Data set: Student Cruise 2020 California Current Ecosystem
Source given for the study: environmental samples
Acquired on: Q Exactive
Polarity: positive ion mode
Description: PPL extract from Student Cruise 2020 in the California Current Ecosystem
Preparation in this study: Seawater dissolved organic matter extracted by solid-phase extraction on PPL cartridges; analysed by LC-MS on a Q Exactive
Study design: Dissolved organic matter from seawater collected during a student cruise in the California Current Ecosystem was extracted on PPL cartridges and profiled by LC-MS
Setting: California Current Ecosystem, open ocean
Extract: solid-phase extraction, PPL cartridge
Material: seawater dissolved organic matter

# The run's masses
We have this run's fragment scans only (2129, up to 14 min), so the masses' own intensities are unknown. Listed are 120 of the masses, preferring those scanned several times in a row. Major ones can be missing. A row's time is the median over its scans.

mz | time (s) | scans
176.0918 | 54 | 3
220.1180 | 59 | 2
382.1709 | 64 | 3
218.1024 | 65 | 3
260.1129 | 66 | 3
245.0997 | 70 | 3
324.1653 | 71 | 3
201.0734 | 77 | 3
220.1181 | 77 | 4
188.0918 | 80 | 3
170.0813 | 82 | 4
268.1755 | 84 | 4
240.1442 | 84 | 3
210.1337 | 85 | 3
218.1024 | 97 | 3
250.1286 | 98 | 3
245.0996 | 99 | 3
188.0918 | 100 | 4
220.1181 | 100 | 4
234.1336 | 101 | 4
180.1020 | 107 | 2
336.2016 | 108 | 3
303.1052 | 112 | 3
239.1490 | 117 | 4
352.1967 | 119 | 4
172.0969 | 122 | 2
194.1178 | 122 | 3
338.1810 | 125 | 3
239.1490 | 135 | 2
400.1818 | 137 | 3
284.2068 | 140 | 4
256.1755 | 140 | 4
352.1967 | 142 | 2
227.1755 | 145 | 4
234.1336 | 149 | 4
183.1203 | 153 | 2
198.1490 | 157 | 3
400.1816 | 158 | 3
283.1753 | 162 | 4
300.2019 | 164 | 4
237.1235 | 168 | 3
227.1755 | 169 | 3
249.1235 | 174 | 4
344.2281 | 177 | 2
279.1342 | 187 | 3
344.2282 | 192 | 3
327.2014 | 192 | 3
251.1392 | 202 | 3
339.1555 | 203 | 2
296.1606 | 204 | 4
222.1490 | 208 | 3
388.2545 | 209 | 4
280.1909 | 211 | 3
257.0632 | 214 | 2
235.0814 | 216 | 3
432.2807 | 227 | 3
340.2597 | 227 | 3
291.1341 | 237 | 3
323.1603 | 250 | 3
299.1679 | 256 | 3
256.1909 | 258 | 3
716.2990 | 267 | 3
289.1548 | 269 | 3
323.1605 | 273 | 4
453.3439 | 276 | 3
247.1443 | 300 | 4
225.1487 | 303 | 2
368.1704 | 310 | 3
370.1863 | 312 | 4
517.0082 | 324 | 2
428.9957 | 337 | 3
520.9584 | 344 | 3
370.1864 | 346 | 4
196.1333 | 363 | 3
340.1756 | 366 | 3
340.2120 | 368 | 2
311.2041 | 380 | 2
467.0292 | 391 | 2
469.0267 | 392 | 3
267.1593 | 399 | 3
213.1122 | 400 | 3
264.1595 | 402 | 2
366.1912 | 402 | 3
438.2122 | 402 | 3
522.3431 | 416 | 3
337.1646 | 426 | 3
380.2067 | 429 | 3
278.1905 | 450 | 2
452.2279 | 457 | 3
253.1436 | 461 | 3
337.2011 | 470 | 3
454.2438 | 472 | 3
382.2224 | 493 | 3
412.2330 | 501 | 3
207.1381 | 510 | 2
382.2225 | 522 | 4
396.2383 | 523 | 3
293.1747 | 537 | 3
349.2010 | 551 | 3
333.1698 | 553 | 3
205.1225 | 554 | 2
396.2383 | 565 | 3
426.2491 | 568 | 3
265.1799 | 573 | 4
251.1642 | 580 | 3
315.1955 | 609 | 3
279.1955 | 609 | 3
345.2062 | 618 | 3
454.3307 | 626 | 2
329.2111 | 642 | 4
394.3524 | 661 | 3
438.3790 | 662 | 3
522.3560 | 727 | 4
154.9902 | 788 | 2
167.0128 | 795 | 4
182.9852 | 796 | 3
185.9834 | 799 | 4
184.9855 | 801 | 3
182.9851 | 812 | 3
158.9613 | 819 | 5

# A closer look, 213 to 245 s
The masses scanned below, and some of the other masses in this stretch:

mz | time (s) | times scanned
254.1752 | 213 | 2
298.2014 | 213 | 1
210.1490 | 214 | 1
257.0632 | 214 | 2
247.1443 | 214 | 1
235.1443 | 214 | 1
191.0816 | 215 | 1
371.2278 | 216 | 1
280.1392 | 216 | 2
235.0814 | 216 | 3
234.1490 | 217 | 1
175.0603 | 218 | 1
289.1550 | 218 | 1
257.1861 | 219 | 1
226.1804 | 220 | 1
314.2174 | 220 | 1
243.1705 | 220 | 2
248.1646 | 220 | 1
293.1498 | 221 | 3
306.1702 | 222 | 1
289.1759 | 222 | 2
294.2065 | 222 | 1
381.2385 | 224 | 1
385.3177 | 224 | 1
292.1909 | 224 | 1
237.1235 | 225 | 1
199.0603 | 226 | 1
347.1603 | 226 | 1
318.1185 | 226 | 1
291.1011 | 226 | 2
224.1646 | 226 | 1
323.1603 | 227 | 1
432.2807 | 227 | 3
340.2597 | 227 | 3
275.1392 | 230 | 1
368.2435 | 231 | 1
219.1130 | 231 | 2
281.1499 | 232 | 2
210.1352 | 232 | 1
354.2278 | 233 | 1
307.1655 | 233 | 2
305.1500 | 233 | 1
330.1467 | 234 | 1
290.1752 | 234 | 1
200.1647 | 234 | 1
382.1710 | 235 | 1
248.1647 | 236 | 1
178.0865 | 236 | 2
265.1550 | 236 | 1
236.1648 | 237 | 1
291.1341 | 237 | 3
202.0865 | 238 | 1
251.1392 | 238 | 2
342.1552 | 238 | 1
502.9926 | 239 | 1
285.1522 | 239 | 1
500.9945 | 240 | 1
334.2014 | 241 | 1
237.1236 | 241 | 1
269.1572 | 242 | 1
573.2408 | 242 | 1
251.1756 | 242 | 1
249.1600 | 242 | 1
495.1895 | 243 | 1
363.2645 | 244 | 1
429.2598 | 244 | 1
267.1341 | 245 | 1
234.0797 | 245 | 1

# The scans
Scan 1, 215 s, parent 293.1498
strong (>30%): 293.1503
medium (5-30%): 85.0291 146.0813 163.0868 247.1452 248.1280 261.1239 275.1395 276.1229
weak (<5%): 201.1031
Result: The ion is C15H21N2O4+.
Assigned peaks:
- 293.1503: C15H21N2O4+ precursor
- 275.1395: C15H19N2O3+ loss of H2O
- 261.1239: C14H17N2O3+ loss of CH4O
- 248.1280: C14H18NO3+ loss of CH3NO
- 247.1452: C14H19N2O2+ loss of CH2O2
- 201.1031: C12H13N2O+ loss of C3H8O3
- 163.0868: C9H11N2O+
- 146.0813: C6H12NO3+
- 85.0291: C4H5O2+

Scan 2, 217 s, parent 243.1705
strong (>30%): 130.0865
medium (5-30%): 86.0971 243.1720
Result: C12H23N2O3+; most likely C12H22N2O3 as [M+H]+. No structure assigned. Class: Carboxylic acids and derivatives.
Assigned peaks:
- 243.1720: C12H23N2O3+ precursor
- 130.0865: C6H12NO2+
- 86.0971: C5H12N+

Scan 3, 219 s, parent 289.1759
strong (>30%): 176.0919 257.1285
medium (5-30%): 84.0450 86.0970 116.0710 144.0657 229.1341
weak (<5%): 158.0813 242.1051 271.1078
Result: The ion is C13H25N2O5+. A better scan would help confirm this.

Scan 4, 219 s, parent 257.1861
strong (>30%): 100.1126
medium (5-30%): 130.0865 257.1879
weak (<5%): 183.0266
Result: C13H25N2O3+; most likely C13H24N2O3 as [M+H]+. No structure assigned. Class: Carboxylic acids and derivatives.
Assigned peaks:
- 257.1879: C13H25N2O3+ precursor
- 130.0865: C6H12NO2+
- 100.1126: C6H14N+
Structure candidates for C13H24N2O3 [M+H]+, most likely first:
- CCC(C)C(NC)C(=O)N1CCCC1C(=O)OC (in silico) (0.12)
- not listed (0.88)

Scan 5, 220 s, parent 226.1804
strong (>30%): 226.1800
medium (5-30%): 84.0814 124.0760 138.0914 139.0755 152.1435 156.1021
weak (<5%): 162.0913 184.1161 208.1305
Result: C13H24NO2+; most likely C13H23NO2 as [M+H]+. No structure assigned.
Assigned peaks:
- 226.1800: C13H24NO2+ precursor
- 156.1021: C8H14NO2+ loss of C5H10
- 152.1435: C10H18N+ loss of C3H6O2
- 139.0755: C8H11O2+ loss of C5H13N
- 138.0914: C8H12NO+ loss of C5H12O
- 124.0760: C7H10NO+
- 84.0814: C5H10N+

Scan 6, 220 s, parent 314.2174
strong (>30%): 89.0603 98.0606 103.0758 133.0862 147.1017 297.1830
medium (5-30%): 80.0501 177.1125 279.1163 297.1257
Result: Ion formula probably C13H32NO7+.
Assigned peaks:
- 147.1017: C7H15O3+
- 103.0758: C5H11O2+
- 89.0603: C4H9O2+

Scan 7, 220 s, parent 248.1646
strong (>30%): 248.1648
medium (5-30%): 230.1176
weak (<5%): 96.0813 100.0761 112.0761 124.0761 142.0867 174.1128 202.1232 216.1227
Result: The ion is C15H22NO2+.

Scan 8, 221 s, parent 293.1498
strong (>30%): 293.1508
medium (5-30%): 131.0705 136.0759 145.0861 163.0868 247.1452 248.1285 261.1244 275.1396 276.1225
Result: The ion is C15H21N2O4+.
Assigned peaks:
- 293.1508: C15H21N2O4+ precursor
- 275.1396: C15H19N2O3+ loss of H2O
- 261.1244: C14H17N2O3+ loss of CH4O
- 248.1285: C14H18NO3+ loss of CH3NO
- 247.1452: C14H19N2O2+ loss of CH2O2
- 163.0868: C9H11N2O+
- 136.0759: C8H10NO+
- 131.0705: C6H11O3+

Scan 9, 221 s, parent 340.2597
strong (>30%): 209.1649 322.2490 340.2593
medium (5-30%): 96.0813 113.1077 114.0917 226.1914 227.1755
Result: The ion is C18H34N3O3+. Class: Lactams.
Assigned peaks:
- 340.2593: C18H34N3O3+ precursor
- 322.2490: C18H32N3O2+ loss of H2O
- 227.1755: C12H23N2O2+
- 226.1914: C12H24N3O+
- 209.1649: C12H21N2O+
- 114.0917: C6H12NO+
- 113.1077: C6H13N2+
- 96.0813: C6H10N+

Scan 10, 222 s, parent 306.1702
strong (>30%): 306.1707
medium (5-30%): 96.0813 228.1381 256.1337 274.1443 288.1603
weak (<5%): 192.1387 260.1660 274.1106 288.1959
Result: C17H24NO4+; most likely C17H23NO4 as [M+H]+. No structure assigned.
Assigned peaks:
- 306.1707: C17H24NO4+ precursor
- 288.1603: C17H22NO3+ loss of H2O
- 274.1443: C16H20NO3+ loss of CH4O
- 260.1660: C16H22NO2+ loss of CH2O2
- 256.1337: C16H18NO2+
- 228.1381: C15H18NO+ loss of C2H6O3
- 192.1387: C12H18NO+
- 96.0813: C6H10N+

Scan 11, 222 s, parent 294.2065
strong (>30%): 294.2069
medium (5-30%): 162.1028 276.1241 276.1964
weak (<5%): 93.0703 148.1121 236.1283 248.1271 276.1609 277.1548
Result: Ion formula probably C17H28NO3+.

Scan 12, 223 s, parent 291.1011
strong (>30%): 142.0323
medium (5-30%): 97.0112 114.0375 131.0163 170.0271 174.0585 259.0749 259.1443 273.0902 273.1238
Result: The ion is C11H19N2O5S+. Class: Carboxylic acids and derivatives.
Assigned peaks:
- 259.0749: C10H15N2O4S+ loss of CH4O
- 174.0585: C7H12NO2S+
- 170.0271: C7H8NO2S+
- 142.0323: C6H8NOS+
- 131.0163: C5H7O2S+
- 114.0375: C5H8NS+
- 97.0112: C5H5S+

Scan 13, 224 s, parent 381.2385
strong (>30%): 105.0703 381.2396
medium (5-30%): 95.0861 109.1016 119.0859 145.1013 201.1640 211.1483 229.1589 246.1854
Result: Best formula C20H32N2O5 as [M+H]+; not identified further.
Assigned peaks:
- 381.2396: C20H33N2O5+ precursor
- 246.1854: C16H24NO+
- 229.1589: C16H21O+
- 201.1640: C15H21+
- 119.0859: C9H11+
- 109.1016: C8H13+
- 105.0703: C8H9+
- 95.0861: C7H11+

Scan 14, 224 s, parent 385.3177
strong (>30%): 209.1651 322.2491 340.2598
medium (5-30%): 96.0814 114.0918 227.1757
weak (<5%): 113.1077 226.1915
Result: Losses from the precursor: C2H7N to 340.2598. Ranked ion formulas (unconfirmed): C20H41N4O3+ 0.69. The first would be C20H40N4O3 as [M+H]+. Under C20H41N4O3+: assigned product ions: 340.2598 C18H34N3O3+, 322.2491 C18H32N3O2+, 227.1757 C12H23N2O2+, 226.1915 C12H24N3O+, 209.1651 C12H21N2O+, 114.0918 C6H12NO+, 113.1077 C6H13N2+, 96.0814 C6H10N+. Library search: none.

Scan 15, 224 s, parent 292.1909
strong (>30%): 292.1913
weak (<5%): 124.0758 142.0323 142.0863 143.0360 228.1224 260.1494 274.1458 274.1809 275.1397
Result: C17H26NO3+; most likely C17H25NO3 as [M+H]+. No structure assigned.
Assigned peaks:
- 292.1913: C17H26NO3+ precursor
- 274.1809: C17H24NO2+ loss of H2O
- 142.0863: C7H12NO2+
- 124.0758: C7H10NO+

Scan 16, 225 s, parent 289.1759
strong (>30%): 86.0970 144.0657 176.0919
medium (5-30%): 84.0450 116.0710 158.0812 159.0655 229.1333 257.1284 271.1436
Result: C13H25N2O5+; most likely C13H24N2O5 as [M+H]+. No structure assigned. Class: Carboxylic acids and derivatives.
Assigned peaks:
- 176.0919: C7H14NO4+
- 159.0655: C7H11O4+
- 158.0812: C7H12NO3+
- 144.0657: C6H10NO3+
- 116.0710: C5H10NO2+
- 86.0970: C5H12N+
- 84.0450: C4H6NO+

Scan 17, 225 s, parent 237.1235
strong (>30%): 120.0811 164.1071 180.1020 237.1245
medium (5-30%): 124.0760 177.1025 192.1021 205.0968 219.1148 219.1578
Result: [M+H]+ of C12H16N2O3; a weak lead is methyl (2S)-2-[(2-aminoacetyl)amino]-3-phenylpropanoate, COC(=O)C(Cc1ccccc1)NC(=O)CN or something close to it. Class: Carboxylic acids and derivatives.
Assigned peaks:
- 237.1245: C12H17N2O3+ precursor
- 192.1021: C11H14NO2+ loss of CH3NO
- 180.1020: C10H14NO2+ loss of C2H3NO
- 177.1025: C10H13N2O+ loss of C2H4O2
- 164.1071: C10H14NO+ loss of C2H3NO2
- 124.0760: C7H10NO+
- 120.0811: C8H10N+

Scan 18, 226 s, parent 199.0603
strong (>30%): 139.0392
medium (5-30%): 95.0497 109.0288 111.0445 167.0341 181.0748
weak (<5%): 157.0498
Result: C9H11O5+; most likely C9H10O5 as [M+H]+. No structure assigned.
Assigned peaks:
- 167.0341: C8H7O4+ loss of CH4O
- 157.0498: C7H9O4+ loss of C2H2O
- 139.0392: C7H7O3+ loss of C2H4O2
- 111.0445: C6H7O2+ loss of C3H4O3
- 109.0288: C6H5O2+ loss of C3H6O3
- 95.0497: C6H7O+

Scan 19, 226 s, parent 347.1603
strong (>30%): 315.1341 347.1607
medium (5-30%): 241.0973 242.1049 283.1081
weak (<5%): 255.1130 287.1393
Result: [M+H]+ of C18H22N2O5; a weak lead is COc1cc(-c2nc3c(n2O)C(=O)CC(C)(C)C3)cc(OC)c1OC or something close to it.
Assigned peaks:
- 347.1607: C18H23N2O5+ precursor
- 315.1341: C17H19N2O4+ loss of CH4O
- 287.1393: C16H19N2O3+ loss of C2H4O2
- 283.1081: C16H15N2O3+
- 255.1130: C15H15N2O2+ loss of C3H8O3
- 241.0973: C14H13N2O2+

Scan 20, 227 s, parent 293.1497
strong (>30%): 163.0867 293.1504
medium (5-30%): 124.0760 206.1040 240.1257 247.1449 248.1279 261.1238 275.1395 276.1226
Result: The ion is C15H21N2O4+.
Assigned peaks:
- 293.1504: C15H21N2O4+ precursor
- 275.1395: C15H19N2O3+ loss of H2O
- 261.1238: C14H17N2O3+ loss of CH4O
- 247.1449: C14H19N2O2+ loss of CH2O2
- 240.1257: C15H16N2O+•
- 163.0867: C9H11N2O+
- 124.0760: C7H10NO+

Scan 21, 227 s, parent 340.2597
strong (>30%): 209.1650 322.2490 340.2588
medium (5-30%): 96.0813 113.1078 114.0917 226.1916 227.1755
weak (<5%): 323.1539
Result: The ion is C18H34N3O3+. Class: Lactams.
Assigned peaks:
- 340.2588: C18H34N3O3+ precursor
- 322.2490: C18H32N3O2+ loss of H2O
- 227.1755: C12H23N2O2+
- 226.1916: C12H24N3O+
- 209.1650: C12H21N2O+
- 114.0917: C6H12NO+
- 113.1078: C6H13N2+
- 96.0813: C6H10N+

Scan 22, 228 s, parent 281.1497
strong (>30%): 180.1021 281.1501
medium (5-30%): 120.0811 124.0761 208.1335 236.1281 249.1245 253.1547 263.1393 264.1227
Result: Ion formula probably C14H21N2O4+.
Assigned peaks:
- 281.1501: C14H21N2O4+ precursor
- 263.1393: C14H19N2O3+ loss of H2O
- 253.1547: C13H21N2O3+ loss of CO
- 249.1245: C13H17N2O3+ loss of CH4O
- 236.1281: C13H18NO3+ loss of CH3NO
- 208.1335: C12H18NO2+ loss of C2H3NO2
- 180.1021: C10H14NO2+
- 124.0761: C7H10NO+
- 120.0811: C8H10N+

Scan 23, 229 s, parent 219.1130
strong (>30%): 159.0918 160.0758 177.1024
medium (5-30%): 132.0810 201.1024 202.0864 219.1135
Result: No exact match. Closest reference: C5:0 Serotonin, CCCCC(=O)NCCc1c[nH]c2ccc(O)cc12 ([M+H]+ 261.1598), shifted by -42.0470 (-C3H6). So [M+H]+ of C12H14N2O2. The formula is firmer than the structure.
Assigned peaks:
- 219.1135: C12H15N2O2+ precursor
- 202.0864: C12H12NO2+ loss of NH3
- 201.1024: C12H13N2O+ loss of H2O
- 177.1024: C10H13N2O+ loss of C2H2O
- 160.0758: C10H10NO+ loss of C2H5NO
- 159.0918: C10H11N2+ loss of C2H4O2
- 132.0810: C9H10N+ loss of C3H5NO2

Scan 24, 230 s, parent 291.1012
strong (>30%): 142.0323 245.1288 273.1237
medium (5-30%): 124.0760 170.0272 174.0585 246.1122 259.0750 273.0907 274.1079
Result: The ion is C11H19N2O5S+. Class: Carboxylic acids and derivatives.
Assigned peaks:
- 273.0907: C11H17N2O4S+ loss of H2O
- 259.0750: C10H15N2O4S+ loss of CH4O
- 174.0585: C7H12NO2S+
- 170.0272: C7H8NO2S+
- 142.0323: C6H8NOS+
- 124.0760: C7H10NO+

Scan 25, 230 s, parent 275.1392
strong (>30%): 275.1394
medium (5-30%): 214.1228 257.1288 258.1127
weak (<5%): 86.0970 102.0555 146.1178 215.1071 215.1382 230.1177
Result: The ion is C15H19N2O3+.
Assigned peaks:
- 275.1394: C15H19N2O3+ precursor
- 258.1127: C15H16NO3+ loss of NH3
- 257.1288: C15H17N2O2+ loss of H2O
- 230.1177: C14H16NO2+ loss of CH3NO
- 215.1071: C14H15O2+ loss of CH4N2O
- 214.1228: C14H16NO+ loss of CH3NO2
- 102.0555: C4H8NO2+
- 86.0970: C5H12N+

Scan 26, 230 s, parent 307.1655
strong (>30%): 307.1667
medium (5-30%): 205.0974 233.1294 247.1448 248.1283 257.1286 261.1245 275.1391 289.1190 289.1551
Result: C16H23N2O4+; most likely C16H22N2O4 as [M+H]+. No structure assigned.
Assigned peaks:
- 307.1667: C16H23N2O4+ precursor
- 289.1551: C16H21N2O3+ loss of H2O
- 275.1391: C15H19N2O3+ loss of CH4O
- 261.1245: C14H17N2O3+ loss of C2H6O
- 257.1286: C15H17N2O2+
- 248.1283: C14H18NO3+ loss of C2H5NO
- 247.1448: C14H19N2O2+ loss of C2H4O2
- 233.1294: C13H17N2O2+ loss of C3H6O2
- 205.0974: C11H13N2O2+

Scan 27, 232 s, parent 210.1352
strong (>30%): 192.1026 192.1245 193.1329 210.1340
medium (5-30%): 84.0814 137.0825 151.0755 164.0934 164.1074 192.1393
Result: Losses from the precursor: H2O to 192.1245, C2H6O to 164.0934. By mass alone: 164.1074 C10H14NO+, 164.0934 C7H10N5+, 137.0825 C6H9N4+. Formula: undetermined. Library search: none.

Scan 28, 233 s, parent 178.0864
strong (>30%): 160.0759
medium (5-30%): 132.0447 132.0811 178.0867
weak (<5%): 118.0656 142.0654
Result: The ion is C10H12NO2+.
Assigned peaks:
- 178.0867: C10H12NO2+ precursor
- 160.0759: C10H10NO+ loss of H2O
- 132.0811: C9H10N+ loss of CH2O2
- 132.0447: C8H6NO+ loss of C2H6O
- 118.0656: C8H8N+ loss of C2H4O2

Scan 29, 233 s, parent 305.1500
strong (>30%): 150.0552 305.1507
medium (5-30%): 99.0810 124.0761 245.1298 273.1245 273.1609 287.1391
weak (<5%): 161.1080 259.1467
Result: C16H21N2O4+; most likely C16H20N2O4 as [M+H]+. No structure assigned.
Assigned peaks:
- 305.1507: C16H21N2O4+ precursor
- 287.1391: C16H19N2O3+ loss of H2O
- 273.1245: C15H17N2O3+ loss of CH4O
- 245.1298: C14H17N2O2+ loss of C2H4O2
- 161.1080: C10H13N2+
- 150.0552: C8H8NO2+
- 124.0761: C7H10NO+
- 99.0810: C6H11O+
Structure candidates for C16H20N2O4 [M+H]+, most likely first:
- Tomaymycin, CC=C1CC2C(OC)Nc3cc(O)c(OC)cc3C(=O)N2C1 (0.30)
- CCC1C(=O)NC(C=C2NC(=O)C(CCC(=O)O)=C2C)=C1C (0.13)
- CCC1=C(C=C2NC(=O)C(CCC(=O)O)=C2C)NC(=O)C1C (0.11)
- CC1=C(CCCCCCC2=C(C)C(=O)NC2=O)C(=O)NC1=O (0.04)
- not listed (0.42)

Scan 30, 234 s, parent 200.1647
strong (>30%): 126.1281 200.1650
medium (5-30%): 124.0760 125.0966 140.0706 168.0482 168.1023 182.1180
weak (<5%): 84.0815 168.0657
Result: C11H22NO2+; most likely C11H21NO2 as [M+H]+. No structure assigned.
Assigned peaks:
- 200.1650: C11H22NO2+ precursor
- 126.1281: C8H16N+ loss of C3H6O2
- 125.0966: C8H13O+ loss of C3H9NO

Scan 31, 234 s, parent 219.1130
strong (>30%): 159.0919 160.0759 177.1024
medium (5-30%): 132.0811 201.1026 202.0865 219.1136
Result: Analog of C5:0 Serotonin (CCCCC(=O)NCCc1c[nH]c2ccc(O)cc12); mass difference -42.0470, -C3H6. Likely C12H14N2O2, observed as [M+H]+.
Assigned peaks:
- 219.1136: C12H15N2O2+ precursor
- 202.0865: C12H12NO2+ loss of NH3
- 201.1026: C12H13N2O+ loss of H2O
- 177.1024: C10H13N2O+ loss of C2H2O
- 160.0759: C10H10NO+ loss of C2H5NO
- 159.0919: C10H11N2+ loss of C2H4O2
- 132.0811: C9H10N+ loss of C3H5NO2

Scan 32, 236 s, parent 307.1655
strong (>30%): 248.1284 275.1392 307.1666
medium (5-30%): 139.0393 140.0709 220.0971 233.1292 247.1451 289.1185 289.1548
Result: The ion is C16H23N2O4+.
Assigned peaks:
- 307.1666: C16H23N2O4+ precursor
- 289.1548: C16H21N2O3+ loss of H2O
- 275.1392: C15H19N2O3+ loss of CH4O
- 248.1284: C14H18NO3+ loss of C2H5NO
- 247.1451: C14H19N2O2+ loss of C2H4O2
- 233.1292: C13H17N2O2+ loss of C3H6O2
- 220.0971: C12H14NO3+ loss of C4H9NO
- 140.0709: C7H10NO2+
- 139.0393: C7H7O3+

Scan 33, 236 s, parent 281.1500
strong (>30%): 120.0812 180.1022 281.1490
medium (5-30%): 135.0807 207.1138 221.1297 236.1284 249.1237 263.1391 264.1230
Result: C14H21N2O4+; most likely C14H20N2O4 as [M+H]+. No structure assigned. Class: Carboxylic acids and derivatives.
Assigned peaks:
- 281.1490: C14H21N2O4+ precursor
- 264.1230: C14H18NO4+ loss of NH3
- 263.1391: C14H19N2O3+ loss of H2O
- 249.1237: C13H17N2O3+ loss of CH4O
- 236.1284: C13H18NO3+ loss of CH3NO
- 221.1297: C12H17N2O2+ loss of C2H4O2
- 207.1138: C11H15N2O2+ loss of C3H6O2
- 180.1022: C10H14NO2+
- 135.0807: C9H11O+
- 120.0812: C8H10N+
Structure candidates for C14H20N2O4 [M+H]+, most likely first:
- COC(=O)C(Cc1ccccc1)NC(=O)C(N)C(C)O (in silico) (0.17)
- not listed (0.83)

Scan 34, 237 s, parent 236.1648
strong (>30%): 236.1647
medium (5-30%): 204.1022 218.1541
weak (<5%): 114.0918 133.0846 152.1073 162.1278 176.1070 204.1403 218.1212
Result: The ion is C14H22NO2+.
Assigned peaks:
- 236.1647: C14H22NO2+ precursor
- 218.1541: C14H20NO+ loss of H2O
- 176.1070: C11H14NO+ loss of C3H8O
- 162.1278: C11H16N+ loss of C3H6O2
- 152.1073: C9H14NO+ loss of C5H8O
- 114.0918: C6H12NO+

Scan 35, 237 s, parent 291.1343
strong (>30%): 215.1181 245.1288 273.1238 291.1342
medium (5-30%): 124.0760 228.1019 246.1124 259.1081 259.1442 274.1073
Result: The ion is C15H19N2O4+.
Assigned peaks:
- 291.1342: C15H19N2O4+ precursor
- 273.1238: C15H17N2O3+ loss of H2O
- 259.1081: C14H15N2O3+ loss of CH4O
- 246.1124: C14H16NO3+ loss of CH3NO
- 245.1288: C14H17N2O2+ loss of CH2O2
- 228.1019: C14H14NO2+ loss of CH5NO2
- 215.1181: C13H15N2O+ loss of C2H4O3
- 124.0760: C7H10NO+

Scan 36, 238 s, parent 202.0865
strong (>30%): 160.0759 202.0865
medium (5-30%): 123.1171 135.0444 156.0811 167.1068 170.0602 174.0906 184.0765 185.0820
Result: The ion is C12H12NO2+.
Assigned peaks:
- 202.0865: C12H12NO2+ precursor
- 184.0765: C12H10NO+ loss of H2O
- 170.0602: C11H8NO+ loss of CH4O
- 160.0759: C10H10NO+ loss of C2H2O
- 156.0811: C11H10N+ loss of CH2O2
- 135.0444: C8H7O2+ loss of C4H5N

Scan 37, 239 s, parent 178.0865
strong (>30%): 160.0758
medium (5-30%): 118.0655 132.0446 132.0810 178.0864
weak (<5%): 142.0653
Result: The ion is C10H12NO2+.
Assigned peaks:
- 178.0864: C10H12NO2+ precursor
- 160.0758: C10H10NO+ loss of H2O
- 142.0653: C10H8N+ loss of 2 H2O
- 132.0810: C9H10N+ loss of CH2O2
- 132.0446: C8H6NO+ loss of C2H6O
- 118.0655: C8H8N+ loss of C2H4O2

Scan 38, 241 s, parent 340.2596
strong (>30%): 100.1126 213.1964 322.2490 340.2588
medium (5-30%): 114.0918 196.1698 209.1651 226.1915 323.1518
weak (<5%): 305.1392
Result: C18H34N3O3+; most likely C18H33N3O3 as [M+H]+. No structure assigned.
Assigned peaks:
- 340.2588: C18H34N3O3+ precursor
- 322.2490: C18H32N3O2+ loss of H2O
- 226.1915: C12H24N3O+
- 213.1964: C12H25N2O+
- 209.1651: C12H21N2O+
- 196.1698: C12H22NO+
- 114.0918: C6H12NO+
- 100.1126: C6H14N+
Structure candidates for C18H33N3O3 [M+H]+, most likely first:
- O=C1CCCCCNC(=O)CCCCC(=O)NCCCCCCN1 (in silico) (0.17)
- O=C1CCCCCNC(=O)CCCCCNC(=O)CCCCCN1 (0.12)
- not listed (0.71)

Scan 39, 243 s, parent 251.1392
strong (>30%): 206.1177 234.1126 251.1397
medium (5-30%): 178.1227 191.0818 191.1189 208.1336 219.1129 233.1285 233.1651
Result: The ion is C13H19N2O3+.
Assigned peaks:
- 251.1397: C13H19N2O3+ precursor
- 234.1126: C13H16NO3+ loss of NH3
- 233.1285: C13H17N2O2+ loss of H2O
- 219.1129: C12H15N2O2+ loss of CH4O
- 208.1336: C12H18NO2+ loss of HNCO
- 206.1177: C12H16NO2+ loss of CH3NO
- 191.1189: C11H15N2O+ loss of C2H4O2
- 191.0818: C10H11N2O2+ loss of C3H8O
- 178.1227: C11H16NO+ loss of C2H3NO2

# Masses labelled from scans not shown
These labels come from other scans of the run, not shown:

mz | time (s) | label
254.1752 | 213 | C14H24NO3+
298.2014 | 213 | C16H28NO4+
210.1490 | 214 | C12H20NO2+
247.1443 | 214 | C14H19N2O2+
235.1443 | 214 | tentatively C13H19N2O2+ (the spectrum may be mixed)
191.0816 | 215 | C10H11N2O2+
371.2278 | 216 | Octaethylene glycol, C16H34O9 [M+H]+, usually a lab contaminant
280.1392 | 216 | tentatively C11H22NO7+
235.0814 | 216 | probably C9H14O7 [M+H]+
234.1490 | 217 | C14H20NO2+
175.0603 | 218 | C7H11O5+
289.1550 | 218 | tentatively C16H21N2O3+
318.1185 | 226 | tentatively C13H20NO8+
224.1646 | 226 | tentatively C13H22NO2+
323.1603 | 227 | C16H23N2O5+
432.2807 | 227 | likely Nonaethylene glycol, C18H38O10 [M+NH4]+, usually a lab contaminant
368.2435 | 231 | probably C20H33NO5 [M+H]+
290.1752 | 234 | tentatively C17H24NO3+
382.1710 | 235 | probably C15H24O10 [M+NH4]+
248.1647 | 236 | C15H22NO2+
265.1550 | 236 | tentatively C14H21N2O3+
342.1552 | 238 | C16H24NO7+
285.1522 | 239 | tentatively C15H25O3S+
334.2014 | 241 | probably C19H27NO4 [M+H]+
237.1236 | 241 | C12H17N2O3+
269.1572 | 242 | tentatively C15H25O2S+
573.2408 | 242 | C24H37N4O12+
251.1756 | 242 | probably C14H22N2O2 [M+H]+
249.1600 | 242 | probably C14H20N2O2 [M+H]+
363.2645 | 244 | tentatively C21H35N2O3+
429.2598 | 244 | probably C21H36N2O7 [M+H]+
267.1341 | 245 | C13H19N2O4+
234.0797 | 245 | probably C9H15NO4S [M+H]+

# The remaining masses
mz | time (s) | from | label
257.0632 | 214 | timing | probably [M+Na]+ of the molecule that gives 235.0814 (C9H14O7)
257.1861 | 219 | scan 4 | probably C13H24N2O3 [M+H]+
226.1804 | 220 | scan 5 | probably C13H23NO2 [M+H]+
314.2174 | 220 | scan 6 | tentatively C13H32NO7+
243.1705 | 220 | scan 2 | probably C12H22N2O3 [M+H]+
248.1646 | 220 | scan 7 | probably C15H22NO2+
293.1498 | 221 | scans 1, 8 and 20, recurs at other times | C15H21N2O4+ (perhaps background, or a peak's tail)
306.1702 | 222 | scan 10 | probably C17H23NO4 [M+H]+
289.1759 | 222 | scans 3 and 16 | probably C13H24N2O5 [M+H]+
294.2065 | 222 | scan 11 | tentatively C17H28NO3+
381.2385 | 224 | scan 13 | probably C20H32N2O5 [M+H]+
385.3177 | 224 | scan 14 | unknown
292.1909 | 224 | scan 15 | probably C17H25NO3 [M+H]+
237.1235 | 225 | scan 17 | tentatively methyl (2S)-2-[(2-aminoacetyl)amino]-3-phenylpropanoate or an isomer, C12H16N2O3 [M+H]+
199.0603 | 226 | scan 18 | probably C9H10O5 [M+H]+
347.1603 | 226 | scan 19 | tentatively COc1cc(-c2nc3c(n2O)C(=O)CC(C)(C)C3)cc(OC)c1OC or an isomer, C18H22N2O5 [M+H]+
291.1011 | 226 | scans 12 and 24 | C11H19N2O5S+
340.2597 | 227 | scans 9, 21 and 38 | probably C18H33N3O3 [M+H]+
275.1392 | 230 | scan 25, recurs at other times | C15H19N2O3+ (perhaps background, or a peak's tail)
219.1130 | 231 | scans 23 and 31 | probably C12H14N2O2 [M+H]+
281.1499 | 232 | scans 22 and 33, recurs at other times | probably C14H20N2O4 [M+H]+ (perhaps background, or a peak's tail)
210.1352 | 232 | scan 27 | unknown
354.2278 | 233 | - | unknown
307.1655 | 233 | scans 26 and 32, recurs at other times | probably C16H22N2O4 [M+H]+ (perhaps background, or a peak's tail)
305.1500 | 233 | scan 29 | probably C16H20N2O4 [M+H]+
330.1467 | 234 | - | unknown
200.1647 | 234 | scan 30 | probably C11H21NO2 [M+H]+
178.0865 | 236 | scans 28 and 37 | C10H12NO2+
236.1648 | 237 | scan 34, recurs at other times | C14H22NO2+ (perhaps background, or a peak's tail)
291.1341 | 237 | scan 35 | C15H19N2O4+
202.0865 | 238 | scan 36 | C12H12NO2+
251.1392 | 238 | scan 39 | C13H19N2O3+
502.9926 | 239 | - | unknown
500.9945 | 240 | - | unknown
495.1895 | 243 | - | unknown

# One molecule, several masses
- At 216 s, 2 masses probably come from one molecule, C9H14O7: 235.0814 [M+H]+ and 257.0632 [M+Na]+.